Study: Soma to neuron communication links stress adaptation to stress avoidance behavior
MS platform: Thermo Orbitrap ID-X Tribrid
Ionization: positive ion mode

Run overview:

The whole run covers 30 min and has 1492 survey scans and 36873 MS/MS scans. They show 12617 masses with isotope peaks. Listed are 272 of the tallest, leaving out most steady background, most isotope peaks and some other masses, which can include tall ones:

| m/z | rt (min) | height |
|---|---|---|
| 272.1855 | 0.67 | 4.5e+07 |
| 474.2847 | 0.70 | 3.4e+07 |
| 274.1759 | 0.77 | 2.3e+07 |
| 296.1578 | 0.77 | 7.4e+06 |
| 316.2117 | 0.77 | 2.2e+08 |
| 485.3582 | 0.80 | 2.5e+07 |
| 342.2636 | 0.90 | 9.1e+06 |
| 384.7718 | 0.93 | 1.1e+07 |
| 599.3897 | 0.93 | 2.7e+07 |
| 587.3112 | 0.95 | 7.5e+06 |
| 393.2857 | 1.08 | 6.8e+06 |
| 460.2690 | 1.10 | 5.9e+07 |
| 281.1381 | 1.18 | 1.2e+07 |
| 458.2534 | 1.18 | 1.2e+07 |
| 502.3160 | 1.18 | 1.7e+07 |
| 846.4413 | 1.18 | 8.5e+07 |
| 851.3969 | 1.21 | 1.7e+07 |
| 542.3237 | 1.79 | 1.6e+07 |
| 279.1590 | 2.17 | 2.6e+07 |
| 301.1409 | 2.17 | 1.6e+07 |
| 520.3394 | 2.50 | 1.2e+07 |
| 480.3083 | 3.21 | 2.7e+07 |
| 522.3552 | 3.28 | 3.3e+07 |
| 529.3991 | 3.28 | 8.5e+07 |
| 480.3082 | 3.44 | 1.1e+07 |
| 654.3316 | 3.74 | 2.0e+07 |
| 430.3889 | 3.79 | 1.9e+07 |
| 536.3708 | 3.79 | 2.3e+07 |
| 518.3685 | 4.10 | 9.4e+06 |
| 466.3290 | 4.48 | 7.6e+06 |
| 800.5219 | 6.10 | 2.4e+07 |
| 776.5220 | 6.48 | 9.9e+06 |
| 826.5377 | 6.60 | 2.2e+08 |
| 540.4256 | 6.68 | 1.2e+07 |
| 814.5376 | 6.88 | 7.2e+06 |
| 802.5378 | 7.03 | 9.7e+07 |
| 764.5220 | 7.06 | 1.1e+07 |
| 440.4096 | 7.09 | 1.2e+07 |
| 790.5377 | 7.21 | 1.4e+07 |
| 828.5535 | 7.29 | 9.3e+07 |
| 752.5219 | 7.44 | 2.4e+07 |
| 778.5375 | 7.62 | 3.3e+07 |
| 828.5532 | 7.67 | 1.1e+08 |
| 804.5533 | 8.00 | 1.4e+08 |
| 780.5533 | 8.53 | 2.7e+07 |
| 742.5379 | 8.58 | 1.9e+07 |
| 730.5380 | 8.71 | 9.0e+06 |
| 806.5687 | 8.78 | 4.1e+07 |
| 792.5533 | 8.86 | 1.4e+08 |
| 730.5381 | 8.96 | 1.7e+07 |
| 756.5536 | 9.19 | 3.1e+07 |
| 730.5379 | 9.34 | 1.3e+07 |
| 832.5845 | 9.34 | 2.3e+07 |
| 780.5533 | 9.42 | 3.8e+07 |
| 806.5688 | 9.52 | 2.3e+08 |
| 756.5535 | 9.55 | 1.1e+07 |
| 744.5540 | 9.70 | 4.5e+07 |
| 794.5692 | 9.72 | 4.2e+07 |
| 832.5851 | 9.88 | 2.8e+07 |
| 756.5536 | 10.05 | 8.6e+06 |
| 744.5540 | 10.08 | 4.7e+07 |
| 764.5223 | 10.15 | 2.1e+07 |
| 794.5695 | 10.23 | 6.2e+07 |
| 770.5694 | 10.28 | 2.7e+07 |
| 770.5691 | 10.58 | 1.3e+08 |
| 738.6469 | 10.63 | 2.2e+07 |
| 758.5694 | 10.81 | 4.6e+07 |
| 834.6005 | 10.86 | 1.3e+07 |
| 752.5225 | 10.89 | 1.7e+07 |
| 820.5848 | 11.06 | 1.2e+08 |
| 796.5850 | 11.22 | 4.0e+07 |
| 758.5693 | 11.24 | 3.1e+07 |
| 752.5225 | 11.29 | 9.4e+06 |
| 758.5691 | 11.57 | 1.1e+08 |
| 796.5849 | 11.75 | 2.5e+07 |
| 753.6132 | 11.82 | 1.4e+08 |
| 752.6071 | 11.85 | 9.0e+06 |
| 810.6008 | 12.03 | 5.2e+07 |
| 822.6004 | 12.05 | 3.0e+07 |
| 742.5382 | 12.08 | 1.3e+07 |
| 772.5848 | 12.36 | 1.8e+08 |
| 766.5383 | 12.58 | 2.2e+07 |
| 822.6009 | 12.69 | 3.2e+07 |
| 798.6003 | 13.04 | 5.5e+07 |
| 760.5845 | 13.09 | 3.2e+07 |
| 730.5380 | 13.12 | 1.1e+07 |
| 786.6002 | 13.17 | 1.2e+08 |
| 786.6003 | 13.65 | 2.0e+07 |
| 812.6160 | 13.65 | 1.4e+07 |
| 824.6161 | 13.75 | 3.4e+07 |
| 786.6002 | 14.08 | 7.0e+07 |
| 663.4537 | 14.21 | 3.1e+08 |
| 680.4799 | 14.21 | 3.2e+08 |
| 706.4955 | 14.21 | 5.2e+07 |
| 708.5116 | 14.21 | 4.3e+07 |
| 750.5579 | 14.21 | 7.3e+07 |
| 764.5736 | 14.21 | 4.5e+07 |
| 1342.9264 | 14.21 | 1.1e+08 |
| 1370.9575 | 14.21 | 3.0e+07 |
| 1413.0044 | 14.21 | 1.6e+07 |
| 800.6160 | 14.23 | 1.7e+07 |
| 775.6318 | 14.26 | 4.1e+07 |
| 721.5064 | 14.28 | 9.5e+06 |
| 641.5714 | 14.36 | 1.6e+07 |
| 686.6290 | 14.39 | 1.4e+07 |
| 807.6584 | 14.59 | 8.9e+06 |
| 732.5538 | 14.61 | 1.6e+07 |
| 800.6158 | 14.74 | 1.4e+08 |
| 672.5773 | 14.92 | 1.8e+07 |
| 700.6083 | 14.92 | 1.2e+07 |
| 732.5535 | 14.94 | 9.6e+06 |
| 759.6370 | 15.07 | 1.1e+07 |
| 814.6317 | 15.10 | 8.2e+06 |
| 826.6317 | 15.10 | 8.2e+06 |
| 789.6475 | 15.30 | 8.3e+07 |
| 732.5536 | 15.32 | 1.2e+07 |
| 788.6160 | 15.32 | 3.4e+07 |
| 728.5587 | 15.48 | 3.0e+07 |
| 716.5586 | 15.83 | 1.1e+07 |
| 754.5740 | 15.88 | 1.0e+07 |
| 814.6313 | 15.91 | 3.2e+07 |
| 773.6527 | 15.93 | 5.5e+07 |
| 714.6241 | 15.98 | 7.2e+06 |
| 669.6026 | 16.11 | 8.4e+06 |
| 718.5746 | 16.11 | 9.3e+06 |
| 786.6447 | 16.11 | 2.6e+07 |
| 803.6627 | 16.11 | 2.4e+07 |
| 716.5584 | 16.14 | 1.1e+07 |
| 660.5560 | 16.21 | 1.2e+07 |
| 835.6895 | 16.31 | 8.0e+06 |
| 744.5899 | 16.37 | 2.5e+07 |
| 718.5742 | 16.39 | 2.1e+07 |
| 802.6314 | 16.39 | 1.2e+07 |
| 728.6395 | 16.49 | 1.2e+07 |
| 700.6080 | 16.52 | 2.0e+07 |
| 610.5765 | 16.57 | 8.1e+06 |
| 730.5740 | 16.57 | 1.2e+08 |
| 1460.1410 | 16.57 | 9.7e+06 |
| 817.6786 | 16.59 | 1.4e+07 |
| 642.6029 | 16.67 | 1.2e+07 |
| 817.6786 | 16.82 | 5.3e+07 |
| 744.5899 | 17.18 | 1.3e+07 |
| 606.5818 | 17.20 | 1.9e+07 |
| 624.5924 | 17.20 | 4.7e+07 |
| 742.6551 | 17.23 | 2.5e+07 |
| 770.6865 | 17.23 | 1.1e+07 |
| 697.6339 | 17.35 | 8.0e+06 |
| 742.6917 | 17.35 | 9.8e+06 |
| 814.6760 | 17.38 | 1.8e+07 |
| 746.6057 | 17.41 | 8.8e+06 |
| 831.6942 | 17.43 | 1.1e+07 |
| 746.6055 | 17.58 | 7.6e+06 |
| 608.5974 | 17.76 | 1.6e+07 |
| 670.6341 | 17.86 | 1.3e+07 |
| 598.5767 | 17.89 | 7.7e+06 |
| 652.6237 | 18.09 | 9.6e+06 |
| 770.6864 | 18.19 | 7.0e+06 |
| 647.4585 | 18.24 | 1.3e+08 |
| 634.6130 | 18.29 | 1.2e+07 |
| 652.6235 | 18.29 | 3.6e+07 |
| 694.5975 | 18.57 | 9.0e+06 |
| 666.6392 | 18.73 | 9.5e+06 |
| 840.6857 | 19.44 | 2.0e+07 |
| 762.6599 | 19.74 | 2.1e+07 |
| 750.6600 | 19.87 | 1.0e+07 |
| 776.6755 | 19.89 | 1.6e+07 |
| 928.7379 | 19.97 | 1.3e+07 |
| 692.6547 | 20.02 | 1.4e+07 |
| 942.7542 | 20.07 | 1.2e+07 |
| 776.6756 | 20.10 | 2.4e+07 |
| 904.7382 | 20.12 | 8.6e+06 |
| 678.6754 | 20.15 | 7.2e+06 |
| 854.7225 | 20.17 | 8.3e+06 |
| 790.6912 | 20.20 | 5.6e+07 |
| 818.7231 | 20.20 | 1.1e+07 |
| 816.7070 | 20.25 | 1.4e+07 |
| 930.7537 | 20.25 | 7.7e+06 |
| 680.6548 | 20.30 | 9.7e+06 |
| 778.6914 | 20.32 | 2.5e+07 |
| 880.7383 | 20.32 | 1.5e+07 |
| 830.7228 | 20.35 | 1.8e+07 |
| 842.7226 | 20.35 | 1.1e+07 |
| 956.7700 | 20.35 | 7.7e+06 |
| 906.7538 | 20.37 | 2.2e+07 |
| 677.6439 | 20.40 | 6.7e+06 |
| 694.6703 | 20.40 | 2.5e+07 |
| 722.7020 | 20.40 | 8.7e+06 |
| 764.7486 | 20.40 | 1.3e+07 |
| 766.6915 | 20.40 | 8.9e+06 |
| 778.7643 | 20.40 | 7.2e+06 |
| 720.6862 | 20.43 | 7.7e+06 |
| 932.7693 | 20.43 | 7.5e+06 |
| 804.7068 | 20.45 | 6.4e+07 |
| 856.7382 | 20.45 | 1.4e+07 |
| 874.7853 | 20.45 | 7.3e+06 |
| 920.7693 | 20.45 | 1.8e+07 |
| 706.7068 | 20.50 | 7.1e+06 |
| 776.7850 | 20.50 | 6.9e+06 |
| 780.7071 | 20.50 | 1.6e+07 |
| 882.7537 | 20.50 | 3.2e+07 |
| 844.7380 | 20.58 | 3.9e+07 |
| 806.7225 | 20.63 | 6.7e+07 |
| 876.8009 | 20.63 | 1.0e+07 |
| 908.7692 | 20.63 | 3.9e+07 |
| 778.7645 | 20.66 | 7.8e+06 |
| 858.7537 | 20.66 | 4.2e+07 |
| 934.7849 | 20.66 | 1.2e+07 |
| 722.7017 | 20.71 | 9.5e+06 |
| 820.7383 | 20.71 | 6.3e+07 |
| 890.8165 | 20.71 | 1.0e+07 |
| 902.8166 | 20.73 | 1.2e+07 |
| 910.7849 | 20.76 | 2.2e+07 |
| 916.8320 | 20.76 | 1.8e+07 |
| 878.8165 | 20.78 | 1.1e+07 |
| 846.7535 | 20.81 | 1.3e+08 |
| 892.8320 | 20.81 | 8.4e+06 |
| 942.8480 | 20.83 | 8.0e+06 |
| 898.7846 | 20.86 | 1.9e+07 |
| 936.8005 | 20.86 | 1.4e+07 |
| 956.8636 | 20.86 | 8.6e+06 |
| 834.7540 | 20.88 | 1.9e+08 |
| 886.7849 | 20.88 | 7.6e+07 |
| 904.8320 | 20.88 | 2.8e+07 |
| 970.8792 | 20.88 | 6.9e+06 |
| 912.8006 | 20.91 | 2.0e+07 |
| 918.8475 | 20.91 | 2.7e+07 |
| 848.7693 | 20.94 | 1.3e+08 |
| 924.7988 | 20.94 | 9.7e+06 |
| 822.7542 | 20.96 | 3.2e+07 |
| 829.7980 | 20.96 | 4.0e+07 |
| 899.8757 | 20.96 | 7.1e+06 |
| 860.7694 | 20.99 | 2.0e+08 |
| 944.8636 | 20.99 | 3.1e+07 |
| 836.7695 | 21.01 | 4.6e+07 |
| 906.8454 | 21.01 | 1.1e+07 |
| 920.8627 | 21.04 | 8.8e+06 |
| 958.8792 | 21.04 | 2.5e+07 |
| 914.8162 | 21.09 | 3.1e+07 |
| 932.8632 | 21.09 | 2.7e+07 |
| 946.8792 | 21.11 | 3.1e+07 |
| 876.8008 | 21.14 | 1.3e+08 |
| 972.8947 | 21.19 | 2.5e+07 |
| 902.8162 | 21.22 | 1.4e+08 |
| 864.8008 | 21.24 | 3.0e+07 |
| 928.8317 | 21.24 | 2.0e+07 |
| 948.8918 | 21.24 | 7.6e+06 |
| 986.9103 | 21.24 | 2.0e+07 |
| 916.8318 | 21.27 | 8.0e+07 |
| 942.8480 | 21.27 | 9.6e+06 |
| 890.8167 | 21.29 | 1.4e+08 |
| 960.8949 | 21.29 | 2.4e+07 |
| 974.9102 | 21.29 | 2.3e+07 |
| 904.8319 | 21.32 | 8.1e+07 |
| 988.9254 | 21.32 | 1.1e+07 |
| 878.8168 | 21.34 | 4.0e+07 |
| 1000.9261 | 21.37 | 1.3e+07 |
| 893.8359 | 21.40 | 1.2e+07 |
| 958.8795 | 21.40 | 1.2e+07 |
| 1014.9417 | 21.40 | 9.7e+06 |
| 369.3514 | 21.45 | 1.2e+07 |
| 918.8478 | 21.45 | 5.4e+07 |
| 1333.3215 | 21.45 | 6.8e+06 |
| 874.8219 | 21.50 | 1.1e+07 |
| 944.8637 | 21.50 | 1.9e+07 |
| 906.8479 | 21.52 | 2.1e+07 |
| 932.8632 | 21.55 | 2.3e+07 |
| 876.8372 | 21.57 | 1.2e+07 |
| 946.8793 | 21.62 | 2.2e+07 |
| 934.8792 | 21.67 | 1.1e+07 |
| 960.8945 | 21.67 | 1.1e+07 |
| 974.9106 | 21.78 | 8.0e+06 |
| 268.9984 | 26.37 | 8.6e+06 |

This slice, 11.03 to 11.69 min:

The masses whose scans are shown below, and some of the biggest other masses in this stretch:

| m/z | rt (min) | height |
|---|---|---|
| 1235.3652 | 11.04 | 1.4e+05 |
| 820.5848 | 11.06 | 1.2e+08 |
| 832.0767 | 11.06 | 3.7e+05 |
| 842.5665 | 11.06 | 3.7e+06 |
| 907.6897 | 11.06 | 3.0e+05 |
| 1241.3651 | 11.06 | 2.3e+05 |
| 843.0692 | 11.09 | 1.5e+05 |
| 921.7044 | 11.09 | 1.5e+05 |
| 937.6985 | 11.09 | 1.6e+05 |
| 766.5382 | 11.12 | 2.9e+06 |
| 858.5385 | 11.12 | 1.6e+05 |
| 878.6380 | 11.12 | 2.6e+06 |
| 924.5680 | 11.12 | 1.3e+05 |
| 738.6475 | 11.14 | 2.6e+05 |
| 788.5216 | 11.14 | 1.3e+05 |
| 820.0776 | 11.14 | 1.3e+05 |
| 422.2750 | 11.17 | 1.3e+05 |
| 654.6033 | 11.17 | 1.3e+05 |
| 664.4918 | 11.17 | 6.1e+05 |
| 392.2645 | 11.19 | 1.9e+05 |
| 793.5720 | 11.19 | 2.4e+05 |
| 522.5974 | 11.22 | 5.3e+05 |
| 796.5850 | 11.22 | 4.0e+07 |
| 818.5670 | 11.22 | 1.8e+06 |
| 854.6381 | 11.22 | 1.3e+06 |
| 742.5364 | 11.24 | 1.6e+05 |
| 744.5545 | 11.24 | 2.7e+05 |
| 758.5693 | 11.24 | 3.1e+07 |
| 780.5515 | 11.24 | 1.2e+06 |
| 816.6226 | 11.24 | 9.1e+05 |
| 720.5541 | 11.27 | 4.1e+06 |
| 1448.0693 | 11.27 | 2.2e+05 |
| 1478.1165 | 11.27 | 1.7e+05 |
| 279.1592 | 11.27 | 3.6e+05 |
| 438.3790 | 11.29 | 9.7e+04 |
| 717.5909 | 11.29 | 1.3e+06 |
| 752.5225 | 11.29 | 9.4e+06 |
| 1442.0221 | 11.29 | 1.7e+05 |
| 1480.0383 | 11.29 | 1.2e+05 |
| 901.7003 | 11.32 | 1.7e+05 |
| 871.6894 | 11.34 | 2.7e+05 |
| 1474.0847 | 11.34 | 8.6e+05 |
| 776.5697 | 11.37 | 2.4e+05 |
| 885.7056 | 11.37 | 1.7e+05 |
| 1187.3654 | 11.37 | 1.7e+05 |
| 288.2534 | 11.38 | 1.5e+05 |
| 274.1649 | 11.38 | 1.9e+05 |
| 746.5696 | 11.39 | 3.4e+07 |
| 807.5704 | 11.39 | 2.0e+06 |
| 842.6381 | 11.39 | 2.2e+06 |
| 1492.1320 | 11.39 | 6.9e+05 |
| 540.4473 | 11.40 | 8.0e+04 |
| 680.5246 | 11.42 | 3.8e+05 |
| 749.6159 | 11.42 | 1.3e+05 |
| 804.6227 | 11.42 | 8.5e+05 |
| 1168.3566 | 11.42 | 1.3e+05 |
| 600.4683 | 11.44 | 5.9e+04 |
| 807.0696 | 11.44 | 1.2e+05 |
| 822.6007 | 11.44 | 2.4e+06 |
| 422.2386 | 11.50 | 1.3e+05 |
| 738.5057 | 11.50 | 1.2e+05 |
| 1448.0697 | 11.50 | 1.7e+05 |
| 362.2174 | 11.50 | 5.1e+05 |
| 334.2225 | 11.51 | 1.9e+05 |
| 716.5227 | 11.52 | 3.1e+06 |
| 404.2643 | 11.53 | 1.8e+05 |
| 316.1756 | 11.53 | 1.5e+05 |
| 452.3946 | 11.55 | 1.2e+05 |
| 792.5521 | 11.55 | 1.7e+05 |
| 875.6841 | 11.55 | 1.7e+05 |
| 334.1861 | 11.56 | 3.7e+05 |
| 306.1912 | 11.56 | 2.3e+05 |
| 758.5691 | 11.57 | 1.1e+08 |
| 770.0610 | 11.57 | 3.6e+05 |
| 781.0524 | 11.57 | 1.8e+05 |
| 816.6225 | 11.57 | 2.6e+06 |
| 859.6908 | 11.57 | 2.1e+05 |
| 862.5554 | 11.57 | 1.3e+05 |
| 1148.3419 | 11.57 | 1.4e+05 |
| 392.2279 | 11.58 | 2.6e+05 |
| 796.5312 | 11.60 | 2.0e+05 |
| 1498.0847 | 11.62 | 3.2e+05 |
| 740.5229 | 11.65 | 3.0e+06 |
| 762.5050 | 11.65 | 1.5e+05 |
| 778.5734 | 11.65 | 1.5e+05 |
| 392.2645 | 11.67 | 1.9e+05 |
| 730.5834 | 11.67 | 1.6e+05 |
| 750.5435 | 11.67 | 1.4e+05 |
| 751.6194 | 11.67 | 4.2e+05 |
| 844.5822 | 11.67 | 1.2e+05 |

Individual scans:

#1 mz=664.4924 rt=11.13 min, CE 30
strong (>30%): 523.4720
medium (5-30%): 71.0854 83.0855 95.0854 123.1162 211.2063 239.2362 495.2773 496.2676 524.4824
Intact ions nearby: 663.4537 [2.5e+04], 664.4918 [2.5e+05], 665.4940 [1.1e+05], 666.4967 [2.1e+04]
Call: [M+H]+ of PE 30:0, C35H70NO8P (rule-based lipid annotation).
Peak assignments: 71.0854: C5H11+; 83.0855: C6H11+; 95.0854: C7H11+; 123.1162: C9H15+; 239.2362: C16H31O+; 523.4720: C33H63O4+

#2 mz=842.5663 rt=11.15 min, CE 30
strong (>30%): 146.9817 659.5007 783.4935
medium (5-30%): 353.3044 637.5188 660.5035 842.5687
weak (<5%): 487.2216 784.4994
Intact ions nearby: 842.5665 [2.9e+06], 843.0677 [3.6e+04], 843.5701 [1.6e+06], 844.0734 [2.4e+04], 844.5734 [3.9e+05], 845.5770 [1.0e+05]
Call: Ion C47H82NNaO8P+, likely [M+Na]+ of C47H82NO8P; structure open. (p = 0.97).
Peak assignments: 146.9817: C2H5NaO4P+; 353.3044: C22H41O3+; 637.5188: C42H69O4+; 783.4935: C44H73NaO8P+ loss of C3H9N; 842.5687: precursor

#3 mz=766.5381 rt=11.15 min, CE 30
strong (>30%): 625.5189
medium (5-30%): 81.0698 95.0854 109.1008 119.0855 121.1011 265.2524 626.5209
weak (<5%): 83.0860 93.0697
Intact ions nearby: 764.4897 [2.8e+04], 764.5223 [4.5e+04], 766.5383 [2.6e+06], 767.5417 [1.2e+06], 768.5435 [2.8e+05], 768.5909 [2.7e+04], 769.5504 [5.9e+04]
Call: Fragments are those of a phosphatidylethanolamine. Mass fits PE 38:5, C43H76NO8P, as [M+H]+.
Peak assignments: 81.0698: C6H9+; 83.0860: C6H11+; 93.0697: C7H9+; 95.0854: C7H11+; 109.1008: C8H13+; 119.0855: C9H11+; 121.1011: C9H13+; 265.2524: C18H33O+; 625.5189: C41H69O4+

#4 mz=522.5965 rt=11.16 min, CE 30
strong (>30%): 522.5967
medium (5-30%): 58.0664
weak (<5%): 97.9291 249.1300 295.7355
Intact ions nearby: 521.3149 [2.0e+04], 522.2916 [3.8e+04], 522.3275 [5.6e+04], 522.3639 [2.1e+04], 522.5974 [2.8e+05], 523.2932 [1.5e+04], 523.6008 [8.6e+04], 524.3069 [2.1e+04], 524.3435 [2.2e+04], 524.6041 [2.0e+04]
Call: Tentative composition C36H76N+.

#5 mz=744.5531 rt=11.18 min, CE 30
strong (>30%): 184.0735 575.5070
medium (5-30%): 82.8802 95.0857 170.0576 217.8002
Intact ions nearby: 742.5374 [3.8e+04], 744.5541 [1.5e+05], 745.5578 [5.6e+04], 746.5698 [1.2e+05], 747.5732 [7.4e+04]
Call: Composition C41H79NO8P+; not identified further. (p = 0.98).
Peak assignments: 95.0857: C7H11+; 170.0576: C4H13NO4P+; 184.0735: C5H15NO4P+

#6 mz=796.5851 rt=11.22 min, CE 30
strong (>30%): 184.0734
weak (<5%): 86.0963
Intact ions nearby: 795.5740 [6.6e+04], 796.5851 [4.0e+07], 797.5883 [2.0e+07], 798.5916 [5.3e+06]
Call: Tentative composition C45H83NO8P+.
Peak assignments: 184.0734: C5H15NO4P+

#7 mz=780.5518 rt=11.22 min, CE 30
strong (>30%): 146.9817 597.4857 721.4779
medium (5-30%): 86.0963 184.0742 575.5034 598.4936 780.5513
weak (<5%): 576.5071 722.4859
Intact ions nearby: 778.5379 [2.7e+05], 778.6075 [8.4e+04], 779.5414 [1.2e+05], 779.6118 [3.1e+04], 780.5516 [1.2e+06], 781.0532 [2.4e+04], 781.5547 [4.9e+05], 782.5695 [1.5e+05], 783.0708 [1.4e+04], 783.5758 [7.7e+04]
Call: Ion C42H80NNaO8P+, likely [M+Na]+ of C42H80NO8P; structure open. (p = 0.98).
Peak assignments: 86.0963: C5H12N+; 146.9817: C2H5NaO4P+; 575.5034: C37H67O4+; 721.4779: C39H71NaO8P+ loss of C3H9N; 780.5513: precursor

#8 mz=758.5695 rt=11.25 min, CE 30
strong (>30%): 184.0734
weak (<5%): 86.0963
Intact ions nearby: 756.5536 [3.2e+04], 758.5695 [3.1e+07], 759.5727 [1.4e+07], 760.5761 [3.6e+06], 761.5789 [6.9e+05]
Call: [M+H]+ of PC 34:2, C42H80NO8P. (p = 0.99).
Peak assignments: 184.0734: C5H15NO4P+

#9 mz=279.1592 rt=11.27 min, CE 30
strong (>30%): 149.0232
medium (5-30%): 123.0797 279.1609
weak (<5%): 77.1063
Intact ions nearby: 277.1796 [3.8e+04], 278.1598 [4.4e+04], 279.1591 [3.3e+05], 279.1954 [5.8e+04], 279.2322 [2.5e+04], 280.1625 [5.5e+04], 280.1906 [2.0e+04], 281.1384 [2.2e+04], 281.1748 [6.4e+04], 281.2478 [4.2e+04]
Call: Composition C16H23O4+; not identified further. (p = 1.00).
Peak assignments: 123.0797: C8H11O+; 149.0232: C8H5O3+; 279.1609: precursor
Possible structures for C16H22O4 [M+H]+ (probability): Dibutyl phthalate, CCCCOC(=O)c1ccccc1C(=O)OCCCC: 0.32; Diisobutyl phthalate, CC(C)COC(=O)c1ccccc1C(=O)OCC(C)C: 0.04; Octyl hydrogen phthalate, CCCCCCCCOC(=O)c1ccccc1C(=O)O: 0.03; none of these: 0.61

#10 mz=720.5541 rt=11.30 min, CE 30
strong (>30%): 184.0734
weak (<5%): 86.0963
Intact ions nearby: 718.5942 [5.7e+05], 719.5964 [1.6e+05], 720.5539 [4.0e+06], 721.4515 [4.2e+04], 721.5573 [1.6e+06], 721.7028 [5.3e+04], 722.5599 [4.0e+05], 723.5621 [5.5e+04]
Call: [M+H]+ of PC 31:0, C39H78NO8P. (p = 0.99).
Peak assignments: 184.0734: C5H15NO4P+

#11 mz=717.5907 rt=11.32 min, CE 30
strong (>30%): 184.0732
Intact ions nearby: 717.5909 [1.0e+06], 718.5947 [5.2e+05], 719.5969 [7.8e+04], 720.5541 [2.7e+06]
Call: Fragments are those of a sphingomyelin. Mass fits SM 35:1;O2, C40H81N2O6P, as [M+H]+. Only the total of carbons and double bonds is known.
Peak assignments: 184.0732: C5H15NO4P+

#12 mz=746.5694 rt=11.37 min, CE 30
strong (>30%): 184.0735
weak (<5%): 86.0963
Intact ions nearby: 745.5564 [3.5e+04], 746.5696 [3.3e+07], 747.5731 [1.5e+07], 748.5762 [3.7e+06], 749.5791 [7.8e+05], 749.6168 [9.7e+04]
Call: Ion C41H81NO8P+, likely [M+H]+ of C41H80NO8P; structure open. (p = 0.94).
Peak assignments: 184.0735: C5H15NO4P+

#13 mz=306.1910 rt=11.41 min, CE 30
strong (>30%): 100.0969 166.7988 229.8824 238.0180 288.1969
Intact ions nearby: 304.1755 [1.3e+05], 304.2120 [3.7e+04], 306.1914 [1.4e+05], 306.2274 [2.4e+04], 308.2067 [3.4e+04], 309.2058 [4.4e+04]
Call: Tentative composition C14H28NO6+. Another ion of the same compound would help confirm this. Much of the strong signal is not assigned to this ion.

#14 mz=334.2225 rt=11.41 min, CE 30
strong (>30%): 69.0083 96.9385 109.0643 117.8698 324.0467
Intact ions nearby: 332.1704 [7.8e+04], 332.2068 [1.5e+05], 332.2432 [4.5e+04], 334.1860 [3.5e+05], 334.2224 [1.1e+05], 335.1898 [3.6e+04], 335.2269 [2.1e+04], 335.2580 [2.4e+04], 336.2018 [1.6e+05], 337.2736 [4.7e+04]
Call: Composition C16H32NO6+; not identified further. A better scan would help confirm this. Much of the strong signal is not assigned to this ion. The spectrum may be mixed.

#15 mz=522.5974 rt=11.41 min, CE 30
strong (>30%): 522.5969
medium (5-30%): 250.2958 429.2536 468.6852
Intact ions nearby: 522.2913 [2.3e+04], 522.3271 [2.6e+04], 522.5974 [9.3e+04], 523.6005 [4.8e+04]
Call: Tentative composition C36H76N+.

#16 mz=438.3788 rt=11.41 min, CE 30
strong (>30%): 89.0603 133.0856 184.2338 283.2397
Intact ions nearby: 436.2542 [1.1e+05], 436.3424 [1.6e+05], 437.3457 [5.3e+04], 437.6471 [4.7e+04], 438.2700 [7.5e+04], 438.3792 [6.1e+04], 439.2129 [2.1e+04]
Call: Tentative composition C23H52NO6+. (p = 0.56) The spectrum may be mixed.
Possible structures for C23H48O6 [M+NH4]+ (probability): 2-[2-[2-[2-(2-tridecoxyethoxy)ethoxy]ethoxy]ethoxy]ethanol, CCCCCCCCCCCCCOCCOCCOCCOCCOCCO: 0.15; none of these: 0.85

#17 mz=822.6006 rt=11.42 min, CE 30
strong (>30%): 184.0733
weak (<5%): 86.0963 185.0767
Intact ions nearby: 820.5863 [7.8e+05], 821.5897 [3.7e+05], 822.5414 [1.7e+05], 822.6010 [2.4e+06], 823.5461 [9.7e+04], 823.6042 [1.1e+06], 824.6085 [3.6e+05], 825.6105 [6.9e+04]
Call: Tentative composition C47H85NO8P+.
Peak assignments: 184.0733: C5H15NO4P+

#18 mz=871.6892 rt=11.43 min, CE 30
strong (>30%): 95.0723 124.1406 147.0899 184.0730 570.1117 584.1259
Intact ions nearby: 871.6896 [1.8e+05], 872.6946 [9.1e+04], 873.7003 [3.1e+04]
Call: Tentative composition C49H96N2O8P+.

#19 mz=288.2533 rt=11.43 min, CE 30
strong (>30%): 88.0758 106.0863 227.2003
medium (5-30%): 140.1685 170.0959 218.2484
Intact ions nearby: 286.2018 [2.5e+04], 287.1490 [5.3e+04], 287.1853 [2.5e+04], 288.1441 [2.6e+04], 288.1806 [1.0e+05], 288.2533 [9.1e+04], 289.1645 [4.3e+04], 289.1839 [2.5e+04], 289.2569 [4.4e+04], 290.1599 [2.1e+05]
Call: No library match. Formula: undetermined. Low-mass fragments fit 106.0863 C4H12NO2+, 88.0758 C4H10NO+. The spectrum may be mixed.

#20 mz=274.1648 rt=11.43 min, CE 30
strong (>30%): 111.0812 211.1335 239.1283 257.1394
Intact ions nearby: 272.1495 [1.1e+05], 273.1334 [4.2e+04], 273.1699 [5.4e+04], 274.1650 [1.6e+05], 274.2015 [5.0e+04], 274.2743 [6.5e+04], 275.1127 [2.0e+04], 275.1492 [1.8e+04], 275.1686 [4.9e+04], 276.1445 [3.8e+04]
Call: Tentative composition C13H24NO5+. (p = 0.51).
Peak assignments: 111.0812: C7H11O+; 239.1283: C13H19O4+ loss of H2O + NH3

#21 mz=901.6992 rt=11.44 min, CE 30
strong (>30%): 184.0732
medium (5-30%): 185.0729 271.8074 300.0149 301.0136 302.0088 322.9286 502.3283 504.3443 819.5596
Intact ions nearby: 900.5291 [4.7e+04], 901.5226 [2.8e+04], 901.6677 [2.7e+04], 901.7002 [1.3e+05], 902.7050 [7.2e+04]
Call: Probably PC 42:3;O, C50H94NO9P, as [M+NH4]+. (p = 0.71).
Peak assignments: 184.0732: C5H15NO4P+; 502.3283: C26H49NO6P+; 504.3443: C26H51NO6P+

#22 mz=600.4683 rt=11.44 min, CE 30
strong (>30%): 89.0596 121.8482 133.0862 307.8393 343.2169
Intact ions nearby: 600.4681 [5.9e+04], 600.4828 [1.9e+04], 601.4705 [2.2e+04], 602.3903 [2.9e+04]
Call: Likely Polidocanol, CCCCCCCCCCCCOCCOCCOCCOCCOCCOCCOCCOCCOCCO or a close isomer (C30H62O10, [M+NH4]+). (p = 0.90).
Peak assignments: 89.0596: C4H9O2+; 133.0862: C6H13O3+
Possible structures for C30H62O10 [M+NH4]+ (probability): Polidocanol, CCCCCCCCCCCCOCCOCCOCCOCCOCCOCCOCCOCCOCCO: 0.49; CCCCCCOCCOCCOCCOCCOCCOCCOCCOCCOCCOCCCCCC: 0.10; CCCCCCCOCCOCCOCCOCCOCCOCCOCCOCCOCCOCCCCC: 0.09; CCCCCCCCOCCOCCOCCOCCOCCOCCOCCOCCOCCOCCCC: 0.04; none of these: 0.28

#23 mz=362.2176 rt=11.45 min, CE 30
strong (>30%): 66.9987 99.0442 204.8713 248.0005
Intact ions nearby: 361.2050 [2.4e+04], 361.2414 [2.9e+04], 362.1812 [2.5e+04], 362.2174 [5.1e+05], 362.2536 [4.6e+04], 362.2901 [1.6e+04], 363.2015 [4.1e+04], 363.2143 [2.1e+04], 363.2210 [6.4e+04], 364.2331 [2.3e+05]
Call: Composition C17H32NO7+; not identified further. A better scan would help confirm this. Much of the strong signal is not assigned to this ion.

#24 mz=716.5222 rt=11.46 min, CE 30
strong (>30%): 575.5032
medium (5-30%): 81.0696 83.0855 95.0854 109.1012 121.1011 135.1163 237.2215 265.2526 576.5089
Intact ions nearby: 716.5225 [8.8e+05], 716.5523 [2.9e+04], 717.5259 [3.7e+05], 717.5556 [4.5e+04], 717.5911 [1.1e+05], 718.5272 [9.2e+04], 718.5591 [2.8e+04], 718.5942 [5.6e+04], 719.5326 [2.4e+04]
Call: PE 34:2, C39H74NO8P, [M+H]+; phosphatidylethanolamine by its class-specific fragments. Sum composition; the individual chains are not resolved.
Peak assignments: 81.0696: C6H9+; 83.0855: C6H11+; 95.0854: C7H11+; 109.1012: C8H13+; 121.1011: C9H13+; 135.1163: C10H15+; 237.2215: C16H29O+; 265.2526: C18H33O+; 575.5032: C37H67O4+

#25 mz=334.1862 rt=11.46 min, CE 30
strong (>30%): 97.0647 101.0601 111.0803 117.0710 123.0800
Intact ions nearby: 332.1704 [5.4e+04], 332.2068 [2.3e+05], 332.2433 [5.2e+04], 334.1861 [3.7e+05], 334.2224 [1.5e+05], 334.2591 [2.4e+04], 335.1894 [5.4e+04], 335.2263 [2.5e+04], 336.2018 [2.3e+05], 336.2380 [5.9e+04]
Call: Tentative composition C15H28NO7+. A better scan would help confirm this. (p = 0.89).
Peak assignments: 97.0647: C6H9O+; 101.0601: C5H9O2+; 111.0803: C7H11O+; 123.0800: C8H11O+

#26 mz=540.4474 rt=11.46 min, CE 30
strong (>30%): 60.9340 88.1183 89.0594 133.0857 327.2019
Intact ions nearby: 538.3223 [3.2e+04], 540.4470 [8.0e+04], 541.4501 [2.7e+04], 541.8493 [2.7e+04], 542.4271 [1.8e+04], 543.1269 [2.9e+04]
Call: Tentatively CCCCCCCCCCCCCCOCCOCCOCCOCCOCCOCCOCCO or a related isomer (C28H58O8, [M+NH4]+). (p = 0.53) Likely class: Organooxygen compounds. A better scan would help confirm this.

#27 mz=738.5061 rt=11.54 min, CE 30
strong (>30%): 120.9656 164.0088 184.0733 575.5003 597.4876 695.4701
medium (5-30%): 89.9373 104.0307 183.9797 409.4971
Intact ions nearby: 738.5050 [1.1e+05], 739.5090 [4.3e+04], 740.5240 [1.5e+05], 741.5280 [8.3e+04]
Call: Elutes with scan 24, and the two masses fit one molecule, C39H74NO8P, as [M+H]+ there and [M+Na]+ here. So this ion is probably C39H74NNaO8P+.
Peak assignments: 164.0088: C2H8NNaO4P+; 575.5003: C35H68NaO4+

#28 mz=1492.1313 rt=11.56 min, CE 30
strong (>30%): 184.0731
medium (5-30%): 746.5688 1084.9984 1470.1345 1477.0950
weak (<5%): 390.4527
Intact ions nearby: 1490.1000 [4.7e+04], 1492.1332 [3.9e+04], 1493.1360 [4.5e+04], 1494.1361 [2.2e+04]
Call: Probably PC 33:1, C41H80NO8P, as [2M+H]+. Another ion of the same compound would help confirm this. (p = 0.77).
Peak assignments: 184.0731: C5H15NO4P+

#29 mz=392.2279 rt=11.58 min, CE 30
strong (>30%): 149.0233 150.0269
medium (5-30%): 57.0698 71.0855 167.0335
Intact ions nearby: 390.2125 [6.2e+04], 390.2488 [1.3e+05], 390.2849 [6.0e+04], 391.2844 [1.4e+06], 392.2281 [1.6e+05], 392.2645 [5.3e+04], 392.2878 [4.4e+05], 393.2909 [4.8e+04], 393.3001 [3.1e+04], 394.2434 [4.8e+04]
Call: Tentative composition C18H34NO8+. This spectrum alone may not be enough to confirm it. (p = 0.73) The spectrum may be mixed.
Peak assignments: 57.0698: C4H9+; 71.0855: C5H11+; 149.0233: C8H5O3+; 167.0335: C8H7O4+

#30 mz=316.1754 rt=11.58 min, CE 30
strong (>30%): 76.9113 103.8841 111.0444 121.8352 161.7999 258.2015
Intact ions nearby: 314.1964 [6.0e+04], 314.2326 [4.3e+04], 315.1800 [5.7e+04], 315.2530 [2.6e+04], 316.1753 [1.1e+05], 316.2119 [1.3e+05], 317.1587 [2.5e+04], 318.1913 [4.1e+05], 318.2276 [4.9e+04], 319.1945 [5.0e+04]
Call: Tentative composition C15H26NO6+. Another ion of the same compound would help confirm this. Much of the strong signal is not assigned to this ion. The spectrum may be mixed.

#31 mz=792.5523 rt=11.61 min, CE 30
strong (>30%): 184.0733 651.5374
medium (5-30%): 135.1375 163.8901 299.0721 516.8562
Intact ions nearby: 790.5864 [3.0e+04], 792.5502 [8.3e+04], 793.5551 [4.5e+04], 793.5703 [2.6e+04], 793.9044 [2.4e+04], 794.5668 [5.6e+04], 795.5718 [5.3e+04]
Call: Composition C43H80NNaO8P+; not identified further. Another ion of the same compound would help confirm this.

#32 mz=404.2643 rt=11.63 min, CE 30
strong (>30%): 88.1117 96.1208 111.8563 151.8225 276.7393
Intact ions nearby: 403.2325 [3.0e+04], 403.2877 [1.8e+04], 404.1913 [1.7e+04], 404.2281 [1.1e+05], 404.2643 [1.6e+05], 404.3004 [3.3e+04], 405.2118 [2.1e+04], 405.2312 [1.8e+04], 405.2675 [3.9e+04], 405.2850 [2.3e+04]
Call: Tentative composition C20H38NO7+. Another ion of the same compound would help confirm this. Much of the strong signal is not assigned to this ion.

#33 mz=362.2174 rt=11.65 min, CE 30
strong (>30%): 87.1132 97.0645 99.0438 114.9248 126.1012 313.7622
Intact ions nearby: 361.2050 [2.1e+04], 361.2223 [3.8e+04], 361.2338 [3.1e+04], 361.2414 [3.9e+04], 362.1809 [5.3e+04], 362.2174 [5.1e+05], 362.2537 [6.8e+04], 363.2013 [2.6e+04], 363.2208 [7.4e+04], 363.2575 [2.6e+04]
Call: Tentative composition C17H32NO7+. A better scan would help confirm this. (p = 0.88).
Peak assignments: 97.0645: C6H9O+; 99.0438: C5H7O2+
Possible structures for C17H28O7 [M+NH4]+ (probability): [6-oxo-6-(2-prop-2-enoyloxyethoxy)hexyl] 6-hydroxyhexanoate, C=CC(=O)OCCOC(=O)CCCCCOC(=O)CCCCCO: 0.15; none of these: 0.85

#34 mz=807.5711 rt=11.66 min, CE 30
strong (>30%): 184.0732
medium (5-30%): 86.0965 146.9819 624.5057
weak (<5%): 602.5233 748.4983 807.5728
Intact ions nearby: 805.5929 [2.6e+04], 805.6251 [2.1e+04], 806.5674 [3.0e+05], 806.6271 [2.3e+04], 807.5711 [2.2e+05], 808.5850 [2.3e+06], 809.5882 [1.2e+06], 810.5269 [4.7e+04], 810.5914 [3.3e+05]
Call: Tentative composition C44H82NNaO8P+. The selected precursor is its M+1 isotope peak. (p = 0.85)

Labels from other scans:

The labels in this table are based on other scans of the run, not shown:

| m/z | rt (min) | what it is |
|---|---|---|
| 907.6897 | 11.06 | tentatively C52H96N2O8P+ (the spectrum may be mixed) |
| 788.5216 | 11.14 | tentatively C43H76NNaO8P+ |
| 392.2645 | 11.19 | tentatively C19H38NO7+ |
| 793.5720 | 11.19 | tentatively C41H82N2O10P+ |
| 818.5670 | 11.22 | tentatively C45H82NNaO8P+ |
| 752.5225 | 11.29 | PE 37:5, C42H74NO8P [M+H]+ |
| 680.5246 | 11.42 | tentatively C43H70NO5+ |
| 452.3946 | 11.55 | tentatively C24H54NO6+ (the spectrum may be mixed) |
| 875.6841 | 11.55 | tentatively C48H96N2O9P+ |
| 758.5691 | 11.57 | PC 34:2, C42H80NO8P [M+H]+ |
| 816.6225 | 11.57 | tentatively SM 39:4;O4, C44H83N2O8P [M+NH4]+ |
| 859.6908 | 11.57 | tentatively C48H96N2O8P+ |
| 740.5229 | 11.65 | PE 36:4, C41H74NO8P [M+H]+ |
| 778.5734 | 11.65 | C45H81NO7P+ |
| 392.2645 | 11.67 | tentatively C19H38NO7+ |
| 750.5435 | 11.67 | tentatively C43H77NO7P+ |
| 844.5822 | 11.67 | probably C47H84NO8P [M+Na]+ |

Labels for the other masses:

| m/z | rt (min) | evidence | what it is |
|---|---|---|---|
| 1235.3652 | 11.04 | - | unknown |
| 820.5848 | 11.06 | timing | probably [M+H]+ of the molecule that gives 842.5665 (C47H82NO8P) |
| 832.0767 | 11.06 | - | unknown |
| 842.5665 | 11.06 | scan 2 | probably C47H82NO8P [M+Na]+ |
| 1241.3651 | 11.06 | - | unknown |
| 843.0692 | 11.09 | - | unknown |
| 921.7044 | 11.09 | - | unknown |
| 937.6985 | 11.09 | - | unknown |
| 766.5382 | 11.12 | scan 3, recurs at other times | PE 38:5, C43H76NO8P [M+H]+ (perhaps background, or a peak's tail) |
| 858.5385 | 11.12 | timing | probably [M+K]+ of the molecule that gives 842.5665 (C47H82NO8P) |
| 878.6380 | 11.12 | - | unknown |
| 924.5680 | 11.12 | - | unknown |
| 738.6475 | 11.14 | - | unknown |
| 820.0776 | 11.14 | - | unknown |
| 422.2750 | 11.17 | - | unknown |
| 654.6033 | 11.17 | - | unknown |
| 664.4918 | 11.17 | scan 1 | PE 30:0, C35H70NO8P [M+H]+ |
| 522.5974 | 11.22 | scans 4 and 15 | tentatively C36H76N+ |
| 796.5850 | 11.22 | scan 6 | tentatively C45H83NO8P+ |
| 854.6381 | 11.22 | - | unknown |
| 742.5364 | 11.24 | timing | probably [M+Na]+ of the molecule that gives 720.5541 (PC 31:0) |
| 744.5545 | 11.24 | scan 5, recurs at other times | C41H79NO8P+ (perhaps background, or a peak's tail) |
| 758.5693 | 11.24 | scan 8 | PC 34:2, C42H80NO8P [M+H]+ |
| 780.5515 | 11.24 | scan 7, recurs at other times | probably C42H80NO8P [M+Na]+ (perhaps background, or a peak's tail) |
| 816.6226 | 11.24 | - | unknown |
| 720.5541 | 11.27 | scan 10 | PC 31:0, C39H78NO8P [M+H]+ |
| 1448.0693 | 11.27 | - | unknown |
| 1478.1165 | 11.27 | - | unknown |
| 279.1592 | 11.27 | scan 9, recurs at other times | C16H23O4+ (perhaps background, or a peak's tail) |
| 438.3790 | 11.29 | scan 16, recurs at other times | tentatively C23H52NO6+ (the spectrum may be mixed) (perhaps background, or a peak's tail) |
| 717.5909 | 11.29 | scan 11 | SM 35:1;O2, C40H81N2O6P [M+H]+ |
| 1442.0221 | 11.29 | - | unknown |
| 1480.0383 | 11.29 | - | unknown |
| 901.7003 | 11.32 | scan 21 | likely PC 42:3;O, C50H94NO9P [M+NH4]+ |
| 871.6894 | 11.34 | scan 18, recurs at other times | tentatively C49H96N2O8P+ (perhaps background, or a peak's tail) |
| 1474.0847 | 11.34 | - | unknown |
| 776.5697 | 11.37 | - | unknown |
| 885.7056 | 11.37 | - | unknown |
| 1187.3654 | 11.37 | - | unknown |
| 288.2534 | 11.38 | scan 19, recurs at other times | unknown (perhaps background, or a peak's tail) |
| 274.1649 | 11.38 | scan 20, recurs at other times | tentatively C13H24NO5+ (perhaps background, or a peak's tail) |
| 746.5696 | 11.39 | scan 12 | probably C41H80NO8P [M+H]+ |
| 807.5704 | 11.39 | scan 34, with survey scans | probably an isotope peak of 806.5670 |
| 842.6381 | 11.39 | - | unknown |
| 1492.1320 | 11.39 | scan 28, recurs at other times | likely PC 33:1, C41H80NO8P [2M+H]+ (perhaps background, or a peak's tail) |
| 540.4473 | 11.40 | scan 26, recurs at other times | tentatively CCCCCCCCCCCCCCOCCOCCOCCOCCOCCOCCOCCO or an isomer, C28H58O8 [M+NH4]+, usually a lab contaminant (perhaps background, or a peak's tail) |
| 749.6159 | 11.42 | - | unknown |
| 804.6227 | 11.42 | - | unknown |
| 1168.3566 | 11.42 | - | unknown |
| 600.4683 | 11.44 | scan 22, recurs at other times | likely Polidocanol or an isomer, C30H62O10 [M+NH4]+, usually a lab contaminant (perhaps background, or a peak's tail) |
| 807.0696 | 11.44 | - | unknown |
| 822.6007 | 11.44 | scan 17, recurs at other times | tentatively C47H85NO8P+ (perhaps background, or a peak's tail) |
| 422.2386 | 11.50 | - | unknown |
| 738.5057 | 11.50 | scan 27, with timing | probably [M+Na]+ of the molecule that gives 716.5227 (PE 34:2) |
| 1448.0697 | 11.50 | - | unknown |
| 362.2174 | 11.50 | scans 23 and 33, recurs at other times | probably C17H32NO7+ (the spectrum may be mixed) (perhaps background, or a peak's tail) |
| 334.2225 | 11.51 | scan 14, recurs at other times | probably C16H32NO6+ (the spectrum may be mixed) (perhaps background, or a peak's tail) |
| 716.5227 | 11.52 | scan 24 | PE 34:2, C39H74NO8P [M+H]+ |
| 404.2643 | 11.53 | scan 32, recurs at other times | tentatively C20H38NO7+ (the spectrum may be mixed) (perhaps background, or a peak's tail) |
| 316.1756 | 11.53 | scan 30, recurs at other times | tentatively C15H26NO6+ (the spectrum may be mixed) (perhaps background, or a peak's tail) |
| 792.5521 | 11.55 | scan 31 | probably C43H80NNaO8P+ |
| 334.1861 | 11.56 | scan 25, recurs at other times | tentatively C15H28NO7+ (perhaps background, or a peak's tail) |
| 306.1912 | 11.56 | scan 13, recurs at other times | tentatively C14H28NO6+ (the spectrum may be mixed) (perhaps background, or a peak's tail) |
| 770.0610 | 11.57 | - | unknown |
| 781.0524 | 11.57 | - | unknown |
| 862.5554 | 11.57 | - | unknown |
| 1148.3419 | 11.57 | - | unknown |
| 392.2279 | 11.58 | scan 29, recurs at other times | tentatively C18H34NO8+ (the spectrum may be mixed) (perhaps background, or a peak's tail) |
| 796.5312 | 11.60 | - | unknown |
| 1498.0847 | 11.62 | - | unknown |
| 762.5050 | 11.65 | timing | probably [M+Na]+ of the molecule that gives 740.5229 (PE 36:4) |
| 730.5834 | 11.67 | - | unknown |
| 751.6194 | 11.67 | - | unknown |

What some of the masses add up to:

- At 11.06 min, 3 masses probably come from one molecule, C47H82NO8P: 842.5665 [M+Na]+, 820.5848 [M+H]+ and 858.5385 [M+K]+.
- At 11.27 min, 2 masses probably come from one molecule, PC 31:0 (C39H78NO8P): 720.5541 [M+H]+ and 742.5364 [M+Na]+.
- At 11.52 min, 2 masses probably come from one molecule, PE 34:2 (C39H74NO8P): 716.5227 [M+H]+ and 738.5057 [M+Na]+.
- At 11.65 min, 2 masses probably come from one molecule, PE 36:4 (C41H74NO8P): 740.5229 [M+H]+ and 762.5050 [M+Na]+.